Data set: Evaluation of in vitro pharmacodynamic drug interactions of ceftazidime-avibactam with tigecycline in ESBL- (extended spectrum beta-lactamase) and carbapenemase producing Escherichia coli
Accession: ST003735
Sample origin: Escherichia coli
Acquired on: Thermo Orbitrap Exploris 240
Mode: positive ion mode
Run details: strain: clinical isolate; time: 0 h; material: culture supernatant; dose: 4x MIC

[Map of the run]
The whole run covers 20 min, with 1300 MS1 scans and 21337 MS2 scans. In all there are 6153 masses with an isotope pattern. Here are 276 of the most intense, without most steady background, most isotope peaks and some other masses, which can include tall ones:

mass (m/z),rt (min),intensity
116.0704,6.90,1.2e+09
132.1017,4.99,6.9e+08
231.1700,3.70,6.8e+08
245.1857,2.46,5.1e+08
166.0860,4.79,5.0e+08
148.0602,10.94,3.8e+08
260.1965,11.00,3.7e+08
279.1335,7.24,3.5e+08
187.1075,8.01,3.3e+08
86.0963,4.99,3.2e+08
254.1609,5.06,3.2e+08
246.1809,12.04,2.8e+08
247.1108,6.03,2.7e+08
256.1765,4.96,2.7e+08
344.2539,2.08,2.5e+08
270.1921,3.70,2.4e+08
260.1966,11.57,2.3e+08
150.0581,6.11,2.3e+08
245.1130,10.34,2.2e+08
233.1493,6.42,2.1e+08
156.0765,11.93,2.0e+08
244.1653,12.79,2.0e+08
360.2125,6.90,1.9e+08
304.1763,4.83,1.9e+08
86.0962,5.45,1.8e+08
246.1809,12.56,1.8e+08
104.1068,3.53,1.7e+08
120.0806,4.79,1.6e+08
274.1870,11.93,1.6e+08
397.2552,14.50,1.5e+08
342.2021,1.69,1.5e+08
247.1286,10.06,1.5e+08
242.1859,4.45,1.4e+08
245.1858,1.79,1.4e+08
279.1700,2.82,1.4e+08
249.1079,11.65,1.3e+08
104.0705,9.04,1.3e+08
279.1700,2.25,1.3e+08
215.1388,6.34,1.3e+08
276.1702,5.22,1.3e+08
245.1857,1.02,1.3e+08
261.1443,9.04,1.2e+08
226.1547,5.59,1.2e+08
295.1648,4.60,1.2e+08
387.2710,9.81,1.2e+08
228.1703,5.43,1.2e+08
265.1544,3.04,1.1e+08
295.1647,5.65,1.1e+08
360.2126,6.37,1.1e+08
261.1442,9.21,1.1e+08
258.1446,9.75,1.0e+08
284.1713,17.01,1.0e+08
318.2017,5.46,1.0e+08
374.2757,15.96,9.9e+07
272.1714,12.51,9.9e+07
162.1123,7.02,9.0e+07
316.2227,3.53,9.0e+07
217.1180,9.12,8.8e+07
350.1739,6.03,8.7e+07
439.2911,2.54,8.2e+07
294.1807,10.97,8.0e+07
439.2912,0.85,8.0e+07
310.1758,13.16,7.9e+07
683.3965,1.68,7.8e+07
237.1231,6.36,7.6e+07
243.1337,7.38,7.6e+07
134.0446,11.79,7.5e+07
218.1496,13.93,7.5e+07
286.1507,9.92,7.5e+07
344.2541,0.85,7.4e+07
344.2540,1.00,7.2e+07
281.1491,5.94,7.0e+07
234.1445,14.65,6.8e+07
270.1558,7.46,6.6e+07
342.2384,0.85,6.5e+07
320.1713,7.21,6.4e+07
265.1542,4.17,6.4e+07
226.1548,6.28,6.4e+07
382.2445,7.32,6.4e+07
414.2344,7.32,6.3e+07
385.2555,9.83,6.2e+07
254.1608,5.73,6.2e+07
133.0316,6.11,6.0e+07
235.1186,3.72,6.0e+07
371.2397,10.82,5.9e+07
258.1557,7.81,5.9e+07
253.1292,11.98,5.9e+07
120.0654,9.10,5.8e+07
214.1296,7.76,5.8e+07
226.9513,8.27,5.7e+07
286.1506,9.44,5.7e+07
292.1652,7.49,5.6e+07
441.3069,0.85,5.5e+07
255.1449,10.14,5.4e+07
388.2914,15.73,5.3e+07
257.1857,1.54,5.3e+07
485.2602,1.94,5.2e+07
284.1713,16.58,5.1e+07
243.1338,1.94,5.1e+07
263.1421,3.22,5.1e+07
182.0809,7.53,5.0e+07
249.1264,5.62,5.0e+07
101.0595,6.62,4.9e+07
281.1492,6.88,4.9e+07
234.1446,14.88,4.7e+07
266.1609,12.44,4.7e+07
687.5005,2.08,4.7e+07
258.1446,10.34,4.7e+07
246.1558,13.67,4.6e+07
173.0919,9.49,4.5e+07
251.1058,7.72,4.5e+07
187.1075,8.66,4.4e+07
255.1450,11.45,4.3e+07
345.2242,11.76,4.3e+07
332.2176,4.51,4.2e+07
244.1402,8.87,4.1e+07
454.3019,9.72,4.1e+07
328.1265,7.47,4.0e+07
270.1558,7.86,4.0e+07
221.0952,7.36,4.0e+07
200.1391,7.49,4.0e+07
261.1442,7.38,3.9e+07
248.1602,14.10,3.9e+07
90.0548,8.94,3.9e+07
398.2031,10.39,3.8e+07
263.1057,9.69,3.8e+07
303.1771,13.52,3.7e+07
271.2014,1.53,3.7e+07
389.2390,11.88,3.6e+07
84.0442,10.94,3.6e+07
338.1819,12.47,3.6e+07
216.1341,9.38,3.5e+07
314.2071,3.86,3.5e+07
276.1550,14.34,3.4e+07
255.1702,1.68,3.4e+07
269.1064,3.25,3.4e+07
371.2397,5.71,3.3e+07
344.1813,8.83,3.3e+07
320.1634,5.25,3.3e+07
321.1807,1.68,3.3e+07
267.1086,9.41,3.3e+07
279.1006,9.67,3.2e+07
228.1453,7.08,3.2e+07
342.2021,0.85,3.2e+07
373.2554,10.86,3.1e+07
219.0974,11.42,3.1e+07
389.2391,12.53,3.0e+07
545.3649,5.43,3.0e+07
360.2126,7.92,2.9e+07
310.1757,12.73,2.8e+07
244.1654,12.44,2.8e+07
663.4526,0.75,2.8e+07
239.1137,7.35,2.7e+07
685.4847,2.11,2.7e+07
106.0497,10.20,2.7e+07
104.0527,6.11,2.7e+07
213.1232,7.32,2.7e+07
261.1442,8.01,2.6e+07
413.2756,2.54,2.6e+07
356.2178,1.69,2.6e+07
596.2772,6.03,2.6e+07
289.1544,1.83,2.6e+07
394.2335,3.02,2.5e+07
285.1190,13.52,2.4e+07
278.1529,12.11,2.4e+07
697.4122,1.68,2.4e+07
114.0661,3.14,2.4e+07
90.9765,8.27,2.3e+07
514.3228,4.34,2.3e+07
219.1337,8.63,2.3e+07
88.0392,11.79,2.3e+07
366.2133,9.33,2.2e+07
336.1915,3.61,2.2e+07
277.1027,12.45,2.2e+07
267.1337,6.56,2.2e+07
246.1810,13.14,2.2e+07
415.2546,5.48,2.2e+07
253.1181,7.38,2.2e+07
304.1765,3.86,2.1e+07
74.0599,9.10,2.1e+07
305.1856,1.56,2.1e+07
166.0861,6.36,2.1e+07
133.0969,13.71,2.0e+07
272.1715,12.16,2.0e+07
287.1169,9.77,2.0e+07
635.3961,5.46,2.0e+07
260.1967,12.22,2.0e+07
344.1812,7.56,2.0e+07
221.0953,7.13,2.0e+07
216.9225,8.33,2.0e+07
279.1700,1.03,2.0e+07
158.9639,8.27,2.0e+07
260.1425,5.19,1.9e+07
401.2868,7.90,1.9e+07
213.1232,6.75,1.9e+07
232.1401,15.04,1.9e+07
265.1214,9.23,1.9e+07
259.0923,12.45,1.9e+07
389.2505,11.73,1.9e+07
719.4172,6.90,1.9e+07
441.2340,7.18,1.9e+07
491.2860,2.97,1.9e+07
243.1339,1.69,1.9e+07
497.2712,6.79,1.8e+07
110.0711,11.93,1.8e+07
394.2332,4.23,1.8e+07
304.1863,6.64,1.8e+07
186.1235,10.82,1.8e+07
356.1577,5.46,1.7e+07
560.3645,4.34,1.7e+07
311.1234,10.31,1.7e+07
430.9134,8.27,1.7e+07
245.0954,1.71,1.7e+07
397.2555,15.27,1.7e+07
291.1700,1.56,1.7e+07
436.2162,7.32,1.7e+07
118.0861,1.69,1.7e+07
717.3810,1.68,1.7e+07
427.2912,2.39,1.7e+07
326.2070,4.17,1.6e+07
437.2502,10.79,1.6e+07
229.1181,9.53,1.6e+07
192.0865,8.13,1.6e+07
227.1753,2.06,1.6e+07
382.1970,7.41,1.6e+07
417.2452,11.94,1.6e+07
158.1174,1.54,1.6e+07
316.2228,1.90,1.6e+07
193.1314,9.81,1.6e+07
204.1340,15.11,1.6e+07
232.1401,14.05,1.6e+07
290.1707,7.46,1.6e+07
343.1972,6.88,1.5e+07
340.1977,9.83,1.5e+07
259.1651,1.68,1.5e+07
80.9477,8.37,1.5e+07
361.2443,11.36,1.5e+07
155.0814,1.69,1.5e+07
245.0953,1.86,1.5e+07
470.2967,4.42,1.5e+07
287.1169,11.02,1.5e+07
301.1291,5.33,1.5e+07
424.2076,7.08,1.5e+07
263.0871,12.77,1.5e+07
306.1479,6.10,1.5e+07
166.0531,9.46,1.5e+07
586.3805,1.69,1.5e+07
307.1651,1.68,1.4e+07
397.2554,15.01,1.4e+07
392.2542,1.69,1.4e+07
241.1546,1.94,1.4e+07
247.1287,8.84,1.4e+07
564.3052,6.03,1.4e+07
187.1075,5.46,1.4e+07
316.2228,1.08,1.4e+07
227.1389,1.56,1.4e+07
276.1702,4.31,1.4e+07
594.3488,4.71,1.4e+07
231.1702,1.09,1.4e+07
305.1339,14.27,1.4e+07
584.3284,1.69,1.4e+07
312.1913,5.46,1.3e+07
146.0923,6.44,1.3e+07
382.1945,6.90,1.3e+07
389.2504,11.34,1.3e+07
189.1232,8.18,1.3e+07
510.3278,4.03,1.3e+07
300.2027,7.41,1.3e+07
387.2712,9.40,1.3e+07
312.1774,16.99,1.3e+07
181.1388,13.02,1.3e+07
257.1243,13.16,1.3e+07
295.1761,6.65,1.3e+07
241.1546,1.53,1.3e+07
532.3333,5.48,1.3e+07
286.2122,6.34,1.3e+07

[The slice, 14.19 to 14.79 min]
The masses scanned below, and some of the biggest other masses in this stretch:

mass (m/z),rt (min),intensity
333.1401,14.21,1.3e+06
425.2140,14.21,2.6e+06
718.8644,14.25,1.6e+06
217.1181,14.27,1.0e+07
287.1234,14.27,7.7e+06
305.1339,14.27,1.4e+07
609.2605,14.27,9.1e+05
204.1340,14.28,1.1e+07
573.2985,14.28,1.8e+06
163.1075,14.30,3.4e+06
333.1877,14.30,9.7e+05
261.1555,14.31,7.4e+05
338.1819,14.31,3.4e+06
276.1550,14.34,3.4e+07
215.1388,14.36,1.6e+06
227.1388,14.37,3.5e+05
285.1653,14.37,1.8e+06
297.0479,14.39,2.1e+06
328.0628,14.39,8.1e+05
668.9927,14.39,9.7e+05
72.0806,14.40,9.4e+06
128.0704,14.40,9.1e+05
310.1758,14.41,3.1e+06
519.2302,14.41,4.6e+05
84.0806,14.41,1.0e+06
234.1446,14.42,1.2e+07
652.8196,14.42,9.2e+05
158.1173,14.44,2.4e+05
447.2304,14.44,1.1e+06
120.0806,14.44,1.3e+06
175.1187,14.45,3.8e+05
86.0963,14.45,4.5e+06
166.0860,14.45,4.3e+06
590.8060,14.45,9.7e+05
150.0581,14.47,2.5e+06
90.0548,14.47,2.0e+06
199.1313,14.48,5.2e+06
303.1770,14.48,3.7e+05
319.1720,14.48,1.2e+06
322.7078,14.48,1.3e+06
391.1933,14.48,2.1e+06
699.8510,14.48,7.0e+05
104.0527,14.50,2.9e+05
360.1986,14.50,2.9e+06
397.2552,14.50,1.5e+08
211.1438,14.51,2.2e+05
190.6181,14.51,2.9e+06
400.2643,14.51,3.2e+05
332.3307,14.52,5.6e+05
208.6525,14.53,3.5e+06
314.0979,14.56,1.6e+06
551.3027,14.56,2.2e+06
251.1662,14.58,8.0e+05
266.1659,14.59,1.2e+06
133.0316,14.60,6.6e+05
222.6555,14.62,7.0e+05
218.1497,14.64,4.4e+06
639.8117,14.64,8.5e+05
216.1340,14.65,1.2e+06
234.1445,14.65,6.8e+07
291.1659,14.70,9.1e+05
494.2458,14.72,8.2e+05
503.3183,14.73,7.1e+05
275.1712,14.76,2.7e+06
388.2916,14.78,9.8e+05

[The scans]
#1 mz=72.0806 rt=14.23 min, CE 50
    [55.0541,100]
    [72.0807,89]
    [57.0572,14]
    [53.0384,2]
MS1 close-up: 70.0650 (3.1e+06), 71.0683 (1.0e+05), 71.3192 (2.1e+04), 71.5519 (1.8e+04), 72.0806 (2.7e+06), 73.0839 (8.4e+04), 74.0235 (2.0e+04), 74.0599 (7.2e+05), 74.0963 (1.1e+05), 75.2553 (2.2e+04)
Composition C4H10N+; not identified further. Possibly formed in the source. Confidence 1.00.
Fragment ions: 55.0541 C4H7+ loss of NH3; 72.0807 C4H10N+ precursor

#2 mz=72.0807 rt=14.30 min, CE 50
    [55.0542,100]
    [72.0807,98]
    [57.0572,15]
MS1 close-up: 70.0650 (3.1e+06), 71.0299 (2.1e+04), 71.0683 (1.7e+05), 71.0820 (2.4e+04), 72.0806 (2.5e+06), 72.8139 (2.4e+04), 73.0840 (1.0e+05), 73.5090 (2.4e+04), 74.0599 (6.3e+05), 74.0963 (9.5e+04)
Composition C4H10N+; not identified further. Confidence 1.00.
Fragment ions: 55.0542 C4H7+ loss of NH3; 72.0807 C4H10N+ precursor

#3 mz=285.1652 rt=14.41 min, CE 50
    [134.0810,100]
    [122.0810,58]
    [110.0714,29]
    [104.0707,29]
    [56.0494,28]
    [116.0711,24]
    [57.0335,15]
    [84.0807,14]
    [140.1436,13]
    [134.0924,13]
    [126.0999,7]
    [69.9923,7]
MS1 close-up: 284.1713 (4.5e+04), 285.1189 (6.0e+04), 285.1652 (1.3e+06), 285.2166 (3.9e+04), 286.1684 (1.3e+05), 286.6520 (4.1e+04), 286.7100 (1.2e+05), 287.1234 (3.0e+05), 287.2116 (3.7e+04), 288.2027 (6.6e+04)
Likely formula C10H24N2O7 ([M+H]+, ion C10H25N2O7+). Confidence 0.80.
Ranked candidates for C10H24N2O7 [M+H]+: OCC(CO)(CO)NCOCNC(CO)(CO)CO (in silico), p=13%; other, p=87%
Fragment ions: 56.0494 C3H6N+; 57.0335 C3H5O+; 69.9923 C2NO2+; 84.0807 C5H10N+; 104.0707 C4H10NO2+; 116.0711 C5H10NO2+; 122.0810 C4H12NO3+; 134.0810 C5H12NO3+; 140.1436 C9H18N+

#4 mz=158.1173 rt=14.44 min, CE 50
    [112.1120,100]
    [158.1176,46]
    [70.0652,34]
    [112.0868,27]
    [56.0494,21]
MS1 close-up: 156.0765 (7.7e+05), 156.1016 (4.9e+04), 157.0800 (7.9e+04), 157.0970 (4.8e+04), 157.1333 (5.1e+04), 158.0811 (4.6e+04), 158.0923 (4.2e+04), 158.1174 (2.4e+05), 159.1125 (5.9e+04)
Likely formula C8H15NO2 ([M+H]+, ion C8H16NO2+). Confidence 0.98.
Fragment ions: 56.0494 C3H6N+; 70.0652 C4H8N+ loss of C4H8O2; 112.1120 C7H14N+ loss of CH2O2; 158.1176 C8H16NO2+ precursor

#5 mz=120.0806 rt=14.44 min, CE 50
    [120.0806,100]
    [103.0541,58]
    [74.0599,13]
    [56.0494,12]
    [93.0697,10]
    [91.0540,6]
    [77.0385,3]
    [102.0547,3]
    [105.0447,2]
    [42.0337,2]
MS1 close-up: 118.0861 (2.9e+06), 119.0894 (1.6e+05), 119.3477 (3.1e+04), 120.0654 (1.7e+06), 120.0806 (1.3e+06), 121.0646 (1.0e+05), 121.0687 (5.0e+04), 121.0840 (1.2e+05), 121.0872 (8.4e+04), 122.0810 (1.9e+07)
Composition C8H10N+; not identified further. Possibly formed in the source. Confidence 1.00.
Fragment ions: 56.0494 C3H6N+ loss of C5H4; 77.0385 C6H5+ loss of C2H5N; 91.0540 C7H7+ loss of CH3N; 93.0697 C7H9+ loss of HCN; 103.0541 C8H7+ loss of NH3; 120.0806 C8H10N+ precursor

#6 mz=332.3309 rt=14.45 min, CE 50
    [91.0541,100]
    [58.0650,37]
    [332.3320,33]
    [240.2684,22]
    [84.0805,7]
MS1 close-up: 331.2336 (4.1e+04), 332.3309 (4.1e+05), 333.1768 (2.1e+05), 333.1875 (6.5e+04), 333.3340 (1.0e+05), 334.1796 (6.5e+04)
[M]+ of C23H42N: Benzyl-dimethyl-tetradecylammonium, CCCCCCCCCCCCCC[N+](C)(C)Cc1ccccc1, or an isomer much like it. Confidence 0.96.
Fragment ions: 58.0650 C3H8N+; 84.0805 C5H10N+; 91.0541 C7H7+; 240.2684 C16H34N+ loss of C7H8; 332.3320 C23H42N+ precursor

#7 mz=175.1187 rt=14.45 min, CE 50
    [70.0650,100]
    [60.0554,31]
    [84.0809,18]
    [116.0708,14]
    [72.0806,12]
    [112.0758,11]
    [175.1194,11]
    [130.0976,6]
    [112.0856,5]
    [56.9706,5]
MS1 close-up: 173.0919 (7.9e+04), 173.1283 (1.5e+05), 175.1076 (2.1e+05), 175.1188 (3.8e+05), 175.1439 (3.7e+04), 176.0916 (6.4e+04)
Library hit: Arginine; C6H14N4O2; [M+H]+; N=C(N)NCCCC(N)C(=O)O.
Fragment ions: 70.0650 C4H8N+; 72.0806 C4H10N+; 116.0708 C5H10NO2+ (piece *CCCC(N)C(=O)O); 130.0976 C5H12N3O+ loss of CH3NO; 175.1194 C6H15N4O2+ precursor

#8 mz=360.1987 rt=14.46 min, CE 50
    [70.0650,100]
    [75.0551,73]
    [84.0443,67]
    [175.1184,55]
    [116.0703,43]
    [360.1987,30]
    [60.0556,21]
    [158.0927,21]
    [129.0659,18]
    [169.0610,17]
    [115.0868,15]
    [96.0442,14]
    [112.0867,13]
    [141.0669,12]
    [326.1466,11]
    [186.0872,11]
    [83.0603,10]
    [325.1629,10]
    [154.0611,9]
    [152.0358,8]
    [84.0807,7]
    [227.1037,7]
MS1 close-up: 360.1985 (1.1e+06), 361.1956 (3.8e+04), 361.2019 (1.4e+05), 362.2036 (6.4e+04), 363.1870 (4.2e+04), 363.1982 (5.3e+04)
Likely formula C13H25N7O5 ([M+H]+, ion C13H26N7O5+). Confidence 1.00.
Ranked candidates for C13H25N7O5 [M+H]+: Gly-Gln-Arg, NCC(=O)NC(CCC(N)=O)C(=O)NC(CCCN=C(N)N)C(=O)O, p=46%; other, p=54%
Fragment ions: 70.0650 C4H8N+; 75.0551 C2H7N2O+; 83.0603 C4H7N2+; 84.0443 C4H6NO+; 84.0807 C5H10N+; 96.0442 C5H6NO+; 112.0867 C5H10N3+; 115.0868 C5H11N2O+; 116.0703 C5H10NO2+; 129.0659 C5H9N2O2+; 154.0611 C6H8N3O2+; 158.0927 C6H12N3O2+; 169.0610 C7H9N2O3+; 175.1184 C6H15N4O2+; 186.0872 C7H12N3O3+; 227.1037 C11H11N6+; 360.1987 C13H26N7O5+ precursor

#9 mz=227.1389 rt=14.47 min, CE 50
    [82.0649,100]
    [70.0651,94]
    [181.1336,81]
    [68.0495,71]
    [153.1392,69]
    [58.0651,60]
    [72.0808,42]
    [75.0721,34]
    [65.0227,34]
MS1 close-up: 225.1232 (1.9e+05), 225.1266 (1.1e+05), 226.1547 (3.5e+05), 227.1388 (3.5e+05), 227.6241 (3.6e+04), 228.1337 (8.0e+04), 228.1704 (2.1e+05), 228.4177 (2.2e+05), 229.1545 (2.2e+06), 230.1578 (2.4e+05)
Likely formula C11H18N2O3 ([M+H]+, ion C11H19N2O3+). Confidence 0.96. Class: Carboxylic acids and derivatives.
Ranked candidates for C11H18N2O3 [M+H]+: cyclo(L-Leu-L-4-Hyp), CC(C)CC1NC(=O)C2CC(O)CN2C1=O, p=12%; CC(C)CC1NC(=O)C2C(O)CCN2C1=O, p=10%; CCC(C)C1NC(=O)C2C(O)CCN2C1=O, p=7%; CCC(C)C1NC(=O)C2CCC(O)N2C1=O, p=4%; Staphyloamide A, CCC(C)C1NC(=O)C2(O)CCCN2C1=O, p=4%; other, p=63%
Fragment ions: 58.0651 C3H8N+; 65.0227 CH5O3+; 68.0495 C4H6N+; 70.0651 C4H8N+; 72.0808 C4H10N+; 82.0649 C5H8N+; 153.1392 C9H17N2+ loss of C2H2O3; 181.1336 C10H17N2O+ loss of CH2O2

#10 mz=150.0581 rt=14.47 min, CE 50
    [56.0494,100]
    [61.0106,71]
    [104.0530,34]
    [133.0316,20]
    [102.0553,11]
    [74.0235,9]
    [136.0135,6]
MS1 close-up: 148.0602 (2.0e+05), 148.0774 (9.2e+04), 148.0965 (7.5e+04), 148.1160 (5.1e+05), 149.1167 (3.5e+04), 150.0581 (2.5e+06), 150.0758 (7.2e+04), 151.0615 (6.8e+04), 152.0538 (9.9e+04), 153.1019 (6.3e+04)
[M+H]+, C5H11NO2S, CSCCC(N)C(=O)O, Methionine [level 2].
Fragment ions: 56.0494 C3H6N+ loss of C2H6O2S; 61.0106 C2H5S+ loss of C3H7NO2; 102.0553 C4H8NO2+ loss of CH4S; 104.0530 C4H10NS+ loss of CH2O2; 133.0316 C5H9O2S+ loss of NH3

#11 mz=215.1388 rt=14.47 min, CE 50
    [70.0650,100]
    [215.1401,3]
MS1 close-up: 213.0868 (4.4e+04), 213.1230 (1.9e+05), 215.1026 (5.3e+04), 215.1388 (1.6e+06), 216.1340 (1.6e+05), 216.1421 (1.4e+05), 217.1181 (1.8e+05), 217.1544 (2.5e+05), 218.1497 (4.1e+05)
Composition C10H19N2O3+; not identified further. Possibly formed in the source. Confidence 1.00.
Fragment ions: 70.0650 C4H8N+; 215.1401 C10H19N2O3+ precursor

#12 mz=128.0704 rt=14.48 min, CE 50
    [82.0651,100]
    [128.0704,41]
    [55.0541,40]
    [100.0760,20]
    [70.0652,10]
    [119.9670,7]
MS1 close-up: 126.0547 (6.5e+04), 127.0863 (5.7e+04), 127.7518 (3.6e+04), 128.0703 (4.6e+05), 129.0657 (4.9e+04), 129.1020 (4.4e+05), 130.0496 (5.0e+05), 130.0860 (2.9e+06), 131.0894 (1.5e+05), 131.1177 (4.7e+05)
Composition C6H10NO2+; not identified further. Confidence 1.00.
Ranked candidates: O=C(O)C1=NCCCC1 as [M+H]+, p=16%; Isoguvacine, O=C(O)C1=CCNCC1 as [M+H]+, p=7%; O=C(O)C1CCC(O)CN1 as [M+H-H2O]+, p=4%; 4-Methylene-proline, C=C1CNC(C(=O)O)C1 as [M+H]+, p=4%; other, p=69%
Fragment ions: 55.0541 C4H7+ loss of C2H3NO2; 70.0652 C4H8N+ loss of C2H2O2; 82.0651 C5H8N+ loss of CH2O2; 100.0760 C5H10NO+ loss of CO; 128.0704 C6H10NO2+ precursor

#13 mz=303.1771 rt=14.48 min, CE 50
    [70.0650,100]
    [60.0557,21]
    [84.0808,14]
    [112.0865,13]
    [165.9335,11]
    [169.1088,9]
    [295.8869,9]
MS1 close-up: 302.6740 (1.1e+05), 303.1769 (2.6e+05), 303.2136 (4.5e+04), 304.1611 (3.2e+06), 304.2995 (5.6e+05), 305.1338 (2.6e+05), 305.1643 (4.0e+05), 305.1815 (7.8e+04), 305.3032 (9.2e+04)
Composition C11H23N6O4+; not identified further. Confidence 0.99.
Fragment ions: 70.0650 C4H8N+; 84.0808 C5H10N+; 112.0865 C5H10N3+; 169.1088 C7H13N4O+

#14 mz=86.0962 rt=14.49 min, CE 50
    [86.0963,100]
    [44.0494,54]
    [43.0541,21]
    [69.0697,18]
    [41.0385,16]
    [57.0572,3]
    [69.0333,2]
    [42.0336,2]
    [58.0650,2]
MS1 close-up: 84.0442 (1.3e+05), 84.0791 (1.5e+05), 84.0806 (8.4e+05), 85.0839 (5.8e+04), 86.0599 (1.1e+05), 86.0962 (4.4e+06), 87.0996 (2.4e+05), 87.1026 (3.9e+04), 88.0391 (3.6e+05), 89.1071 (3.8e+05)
Composition C5H12N+; not identified further. Confidence 1.00.
Fragment ions: 41.0385 C3H5+ loss of C2H7N; 43.0541 C3H7+ loss of C2H5N; 44.0494 C2H6N+ loss of C3H6; 69.0697 C5H9+ loss of NH3; 86.0963 C5H12N+ precursor

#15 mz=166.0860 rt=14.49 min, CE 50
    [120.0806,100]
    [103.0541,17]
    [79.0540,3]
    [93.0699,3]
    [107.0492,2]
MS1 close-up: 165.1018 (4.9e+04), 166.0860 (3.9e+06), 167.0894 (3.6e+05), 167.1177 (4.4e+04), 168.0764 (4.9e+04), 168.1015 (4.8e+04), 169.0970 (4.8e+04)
[M+H]+ of Phenylalanine (C9H11NO2); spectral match. NC(Cc1ccccc1)C(=O)O.
Fragment ions: 79.0540 C6H7+ loss of C3H5NO2; 93.0699 C7H9+ loss of C2H3NO2; 103.0541 C8H7+ loss of CH5NO2; 107.0492 C7H7O+ loss of C2H5NO; 120.0806 C8H10N+ loss of CH2O2

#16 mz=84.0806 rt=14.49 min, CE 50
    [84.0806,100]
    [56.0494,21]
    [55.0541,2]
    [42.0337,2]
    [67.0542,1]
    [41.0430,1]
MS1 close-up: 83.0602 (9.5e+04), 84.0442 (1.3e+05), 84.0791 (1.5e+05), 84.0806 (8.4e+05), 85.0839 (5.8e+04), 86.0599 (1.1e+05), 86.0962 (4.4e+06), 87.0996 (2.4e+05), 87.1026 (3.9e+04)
Composition C5H10N+; not identified further. Possibly formed in the source. Confidence 1.00.
Fragment ions: 42.0337 C2H4N+ loss of C3H6; 55.0541 C4H7+ loss of CH3N; 56.0494 C3H6N+ loss of C2H4; 67.0542 C5H7+ loss of NH3; 84.0806 C5H10N+ precursor

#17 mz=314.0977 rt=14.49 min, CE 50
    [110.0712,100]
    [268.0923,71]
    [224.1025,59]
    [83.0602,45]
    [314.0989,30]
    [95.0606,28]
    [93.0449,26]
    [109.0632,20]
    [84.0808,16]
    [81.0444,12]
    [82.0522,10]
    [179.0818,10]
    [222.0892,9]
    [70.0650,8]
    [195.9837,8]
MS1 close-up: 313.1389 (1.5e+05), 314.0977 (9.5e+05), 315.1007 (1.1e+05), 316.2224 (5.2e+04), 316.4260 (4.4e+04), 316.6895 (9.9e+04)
Likely formula C12H15N3O7 ([M+H]+, ion C12H16N3O7+). Confidence 0.81.
Fragment ions: 70.0650 C4H8N+; 81.0444 C4H5N2+; 83.0602 C4H7N2+; 84.0808 C5H10N+; 93.0449 C5H5N2+; 95.0606 C5H7N2+; 109.0632 C5H7N3+•; 110.0712 C5H8N3+; 179.0818 C9H11N2O2+; 224.1025 C10H14N3O3+ loss of C2H2O4; 268.0923 C11H14N3O5+ loss of CH2O2; 314.0989 C12H16N3O7+ precursor

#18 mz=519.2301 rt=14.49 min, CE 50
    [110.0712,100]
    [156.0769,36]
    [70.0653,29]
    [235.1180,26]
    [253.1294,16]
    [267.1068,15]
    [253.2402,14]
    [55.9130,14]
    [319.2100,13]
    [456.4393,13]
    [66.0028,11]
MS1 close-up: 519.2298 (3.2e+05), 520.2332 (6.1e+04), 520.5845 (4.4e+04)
Likely formula C22H30N8O7 ([M+H]+, ion C22H31N8O7+). Confidence 0.96.
Ranked candidates for C22H30N8O7 [M+H]+: NC(Cc1cnc[nH]1)C(=O)NC(CCC(=O)O)C(=O)N1CCCC1C(=O)NC(Cc1cnc[nH]1)C(=O)O (in silico), p=8%; NC(CCC(=O)O)C(=O)NC(Cc1cnc[nH]1)C(=O)N1CCCC1C(=O)NC(Cc1cnc[nH]1)C(=O)O (in silico), p=5%; NC(CCC(=O)NC(Cc1cnc[nH]1)C(=O)N1CCCC1C(=O)NC(Cc1cnc[nH]1)C(=O)O)C(=O)O (in silico), p=3%; other, p=84%
Fragment ions: 70.0653 C4H8N+; 110.0712 C5H8N3+; 156.0769 C6H10N3O2+; 253.1294 C11H17N4O3+

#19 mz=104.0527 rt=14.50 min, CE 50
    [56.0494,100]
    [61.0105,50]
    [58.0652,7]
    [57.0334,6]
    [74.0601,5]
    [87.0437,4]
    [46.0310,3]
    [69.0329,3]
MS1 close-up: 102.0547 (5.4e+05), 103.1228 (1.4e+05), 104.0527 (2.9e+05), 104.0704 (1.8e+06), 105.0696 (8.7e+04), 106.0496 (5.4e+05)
Composition C4H10NS+; not identified further. Possibly formed in the source. Confidence 1.00.
Fragment ions: 56.0494 C3H6N+ loss of CH4S; 58.0652 C3H8N+ loss of CH2S; 61.0105 C2H5S+ loss of C2H5N

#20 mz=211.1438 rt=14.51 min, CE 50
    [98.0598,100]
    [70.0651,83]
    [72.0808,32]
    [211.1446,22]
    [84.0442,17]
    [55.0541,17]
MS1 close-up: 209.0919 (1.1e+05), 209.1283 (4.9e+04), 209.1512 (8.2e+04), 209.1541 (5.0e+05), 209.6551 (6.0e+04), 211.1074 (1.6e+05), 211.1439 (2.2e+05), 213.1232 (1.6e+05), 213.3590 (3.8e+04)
Likely formula C11H18N2O2 ([M+H]+, ion C11H19N2O2+). Confidence 0.84. Class: Carboxylic acids and derivatives.
Fragment ions: 55.0541 C4H7+; 70.0651 C4H8N+; 72.0808 C4H10N+; 84.0442 C4H6NO+; 98.0598 C5H8NO+; 211.1446 C11H19N2O2+ precursor

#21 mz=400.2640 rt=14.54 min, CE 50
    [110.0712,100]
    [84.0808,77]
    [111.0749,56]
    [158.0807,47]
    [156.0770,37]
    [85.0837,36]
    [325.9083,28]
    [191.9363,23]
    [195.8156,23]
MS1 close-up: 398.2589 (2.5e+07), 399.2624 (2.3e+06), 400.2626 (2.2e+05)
Small ions: 158.0807 C7H12NO3+, 156.0770 C6H10N3O2+, 110.0712 C5H8N3+, 84.0808 C5H10N+.

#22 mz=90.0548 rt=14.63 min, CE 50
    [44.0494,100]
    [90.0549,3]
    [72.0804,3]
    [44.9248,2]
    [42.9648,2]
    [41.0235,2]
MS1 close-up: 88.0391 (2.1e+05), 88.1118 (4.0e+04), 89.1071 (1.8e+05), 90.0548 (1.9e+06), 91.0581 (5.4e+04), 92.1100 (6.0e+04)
Composition C3H8NO2+; not identified further. Confidence 1.00.
Ranked candidates for C3H7NO2 [M+H]+: Alanine, CC(N)C(=O)O, p=5%; Sarcosine, CNCC(=O)O, p=4%; beta-Alanine, NCCC(=O)O, p=3%; other, p=88%
Fragment ions: 44.0494 C2H6N+ loss of CH2O2; 90.0549 C3H8NO2+ precursor

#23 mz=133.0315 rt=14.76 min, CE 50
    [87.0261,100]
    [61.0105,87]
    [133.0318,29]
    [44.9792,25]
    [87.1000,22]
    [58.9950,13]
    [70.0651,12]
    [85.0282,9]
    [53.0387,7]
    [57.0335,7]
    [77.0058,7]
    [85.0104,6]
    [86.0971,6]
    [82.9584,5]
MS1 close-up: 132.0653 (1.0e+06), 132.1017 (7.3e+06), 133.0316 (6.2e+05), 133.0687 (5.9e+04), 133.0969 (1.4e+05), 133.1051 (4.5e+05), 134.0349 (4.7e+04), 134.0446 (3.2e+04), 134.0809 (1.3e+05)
Losses from the precursor: CH2O2 to 87.0261. Small ions: 85.0282 C4H5O2+, 57.0335 C3H5O+, 53.0387 C4H5+. The spectrum may be mixed.

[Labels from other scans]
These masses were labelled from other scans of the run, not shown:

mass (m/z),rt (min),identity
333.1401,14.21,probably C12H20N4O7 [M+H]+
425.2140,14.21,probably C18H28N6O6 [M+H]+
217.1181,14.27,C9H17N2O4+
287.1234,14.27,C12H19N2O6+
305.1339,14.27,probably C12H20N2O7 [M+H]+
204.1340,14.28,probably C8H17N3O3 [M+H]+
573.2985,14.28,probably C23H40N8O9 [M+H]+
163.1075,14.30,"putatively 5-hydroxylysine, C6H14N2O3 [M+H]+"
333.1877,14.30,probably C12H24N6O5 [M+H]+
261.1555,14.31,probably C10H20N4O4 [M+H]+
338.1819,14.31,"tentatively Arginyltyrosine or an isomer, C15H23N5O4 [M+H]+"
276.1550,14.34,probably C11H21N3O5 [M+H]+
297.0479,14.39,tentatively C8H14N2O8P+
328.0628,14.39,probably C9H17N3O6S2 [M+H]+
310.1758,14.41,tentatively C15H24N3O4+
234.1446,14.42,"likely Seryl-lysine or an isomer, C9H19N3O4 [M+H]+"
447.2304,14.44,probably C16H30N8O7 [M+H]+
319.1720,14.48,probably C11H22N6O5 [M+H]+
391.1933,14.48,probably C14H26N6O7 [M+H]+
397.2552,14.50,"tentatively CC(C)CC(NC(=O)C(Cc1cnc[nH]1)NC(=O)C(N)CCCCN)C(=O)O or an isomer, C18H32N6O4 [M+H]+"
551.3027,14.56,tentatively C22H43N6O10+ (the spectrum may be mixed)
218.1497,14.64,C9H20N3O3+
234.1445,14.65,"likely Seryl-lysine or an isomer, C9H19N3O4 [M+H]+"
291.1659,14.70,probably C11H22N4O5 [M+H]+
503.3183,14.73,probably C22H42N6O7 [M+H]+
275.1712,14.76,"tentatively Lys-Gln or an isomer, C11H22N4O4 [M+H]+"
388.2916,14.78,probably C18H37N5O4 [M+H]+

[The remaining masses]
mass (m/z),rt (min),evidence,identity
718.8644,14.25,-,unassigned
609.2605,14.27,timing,probably [2M+H]+ of the molecule that gives 305.1339 (C12H20N2O7)
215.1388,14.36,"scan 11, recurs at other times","C10H19N2O3+ (perhaps background, or a peak's tail)"
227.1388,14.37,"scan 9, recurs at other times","probably C11H18N2O3 [M+H]+ (perhaps background, or a peak's tail)"
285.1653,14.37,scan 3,probably C10H24N2O7 [M+H]+
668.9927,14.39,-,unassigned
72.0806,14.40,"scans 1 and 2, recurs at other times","C4H10N+ (perhaps background, or a peak's tail)"
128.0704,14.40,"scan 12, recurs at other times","C6H10NO2+ (perhaps background, or a peak's tail)"
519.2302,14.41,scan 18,probably C22H30N8O7 [M+H]+
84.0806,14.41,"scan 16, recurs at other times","C5H10N+ (perhaps background, or a peak's tail)"
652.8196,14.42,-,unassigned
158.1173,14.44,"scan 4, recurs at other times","probably C8H15NO2 [M+H]+ (perhaps background, or a peak's tail)"
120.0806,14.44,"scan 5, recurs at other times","C8H10N+ (perhaps background, or a peak's tail)"
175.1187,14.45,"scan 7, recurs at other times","putatively Arginine, C6H14N4O2 [M+H]+ (perhaps background, or a peak's tail)"
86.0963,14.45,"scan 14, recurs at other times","C5H12N+ (perhaps background, or a peak's tail)"
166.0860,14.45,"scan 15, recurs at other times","putatively Phenylalanine, C9H11NO2 [M+H]+ (perhaps background, or a peak's tail)"
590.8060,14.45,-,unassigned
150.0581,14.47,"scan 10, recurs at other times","putatively Methionine, C5H11NO2S [M+H]+ (perhaps background, or a peak's tail)"
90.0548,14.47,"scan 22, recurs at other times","C3H8NO2+ (perhaps background, or a peak's tail)"
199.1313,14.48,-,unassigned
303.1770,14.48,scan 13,C11H23N6O4+
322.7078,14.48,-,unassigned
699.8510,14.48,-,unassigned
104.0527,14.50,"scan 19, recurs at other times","C4H10NS+ (perhaps background, or a peak's tail)"
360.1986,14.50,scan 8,probably C13H25N7O5 [M+H]+
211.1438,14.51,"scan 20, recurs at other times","probably C11H18N2O2 [M+H]+ (perhaps background, or a peak's tail)"
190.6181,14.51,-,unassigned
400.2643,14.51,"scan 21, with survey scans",probably an isotope peak of 397.2552
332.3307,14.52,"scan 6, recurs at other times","Benzyl-dimethyl-tetradecylammonium or an isomer, C23H42N [M]+, usually a lab contaminant (perhaps background, or a peak's tail)"
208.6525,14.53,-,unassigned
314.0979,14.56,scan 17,probably C12H15N3O7 [M+H]+
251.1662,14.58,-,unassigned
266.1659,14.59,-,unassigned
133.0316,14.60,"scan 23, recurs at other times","unassigned (perhaps background, or a peak's tail)"
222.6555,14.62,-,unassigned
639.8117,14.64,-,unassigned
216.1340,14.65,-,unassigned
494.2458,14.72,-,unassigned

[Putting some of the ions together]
- At 14.27 min, 2 masses probably come from one molecule, C12H20N2O7: 305.1339 [M+H]+ and 609.2605 [2M+H]+.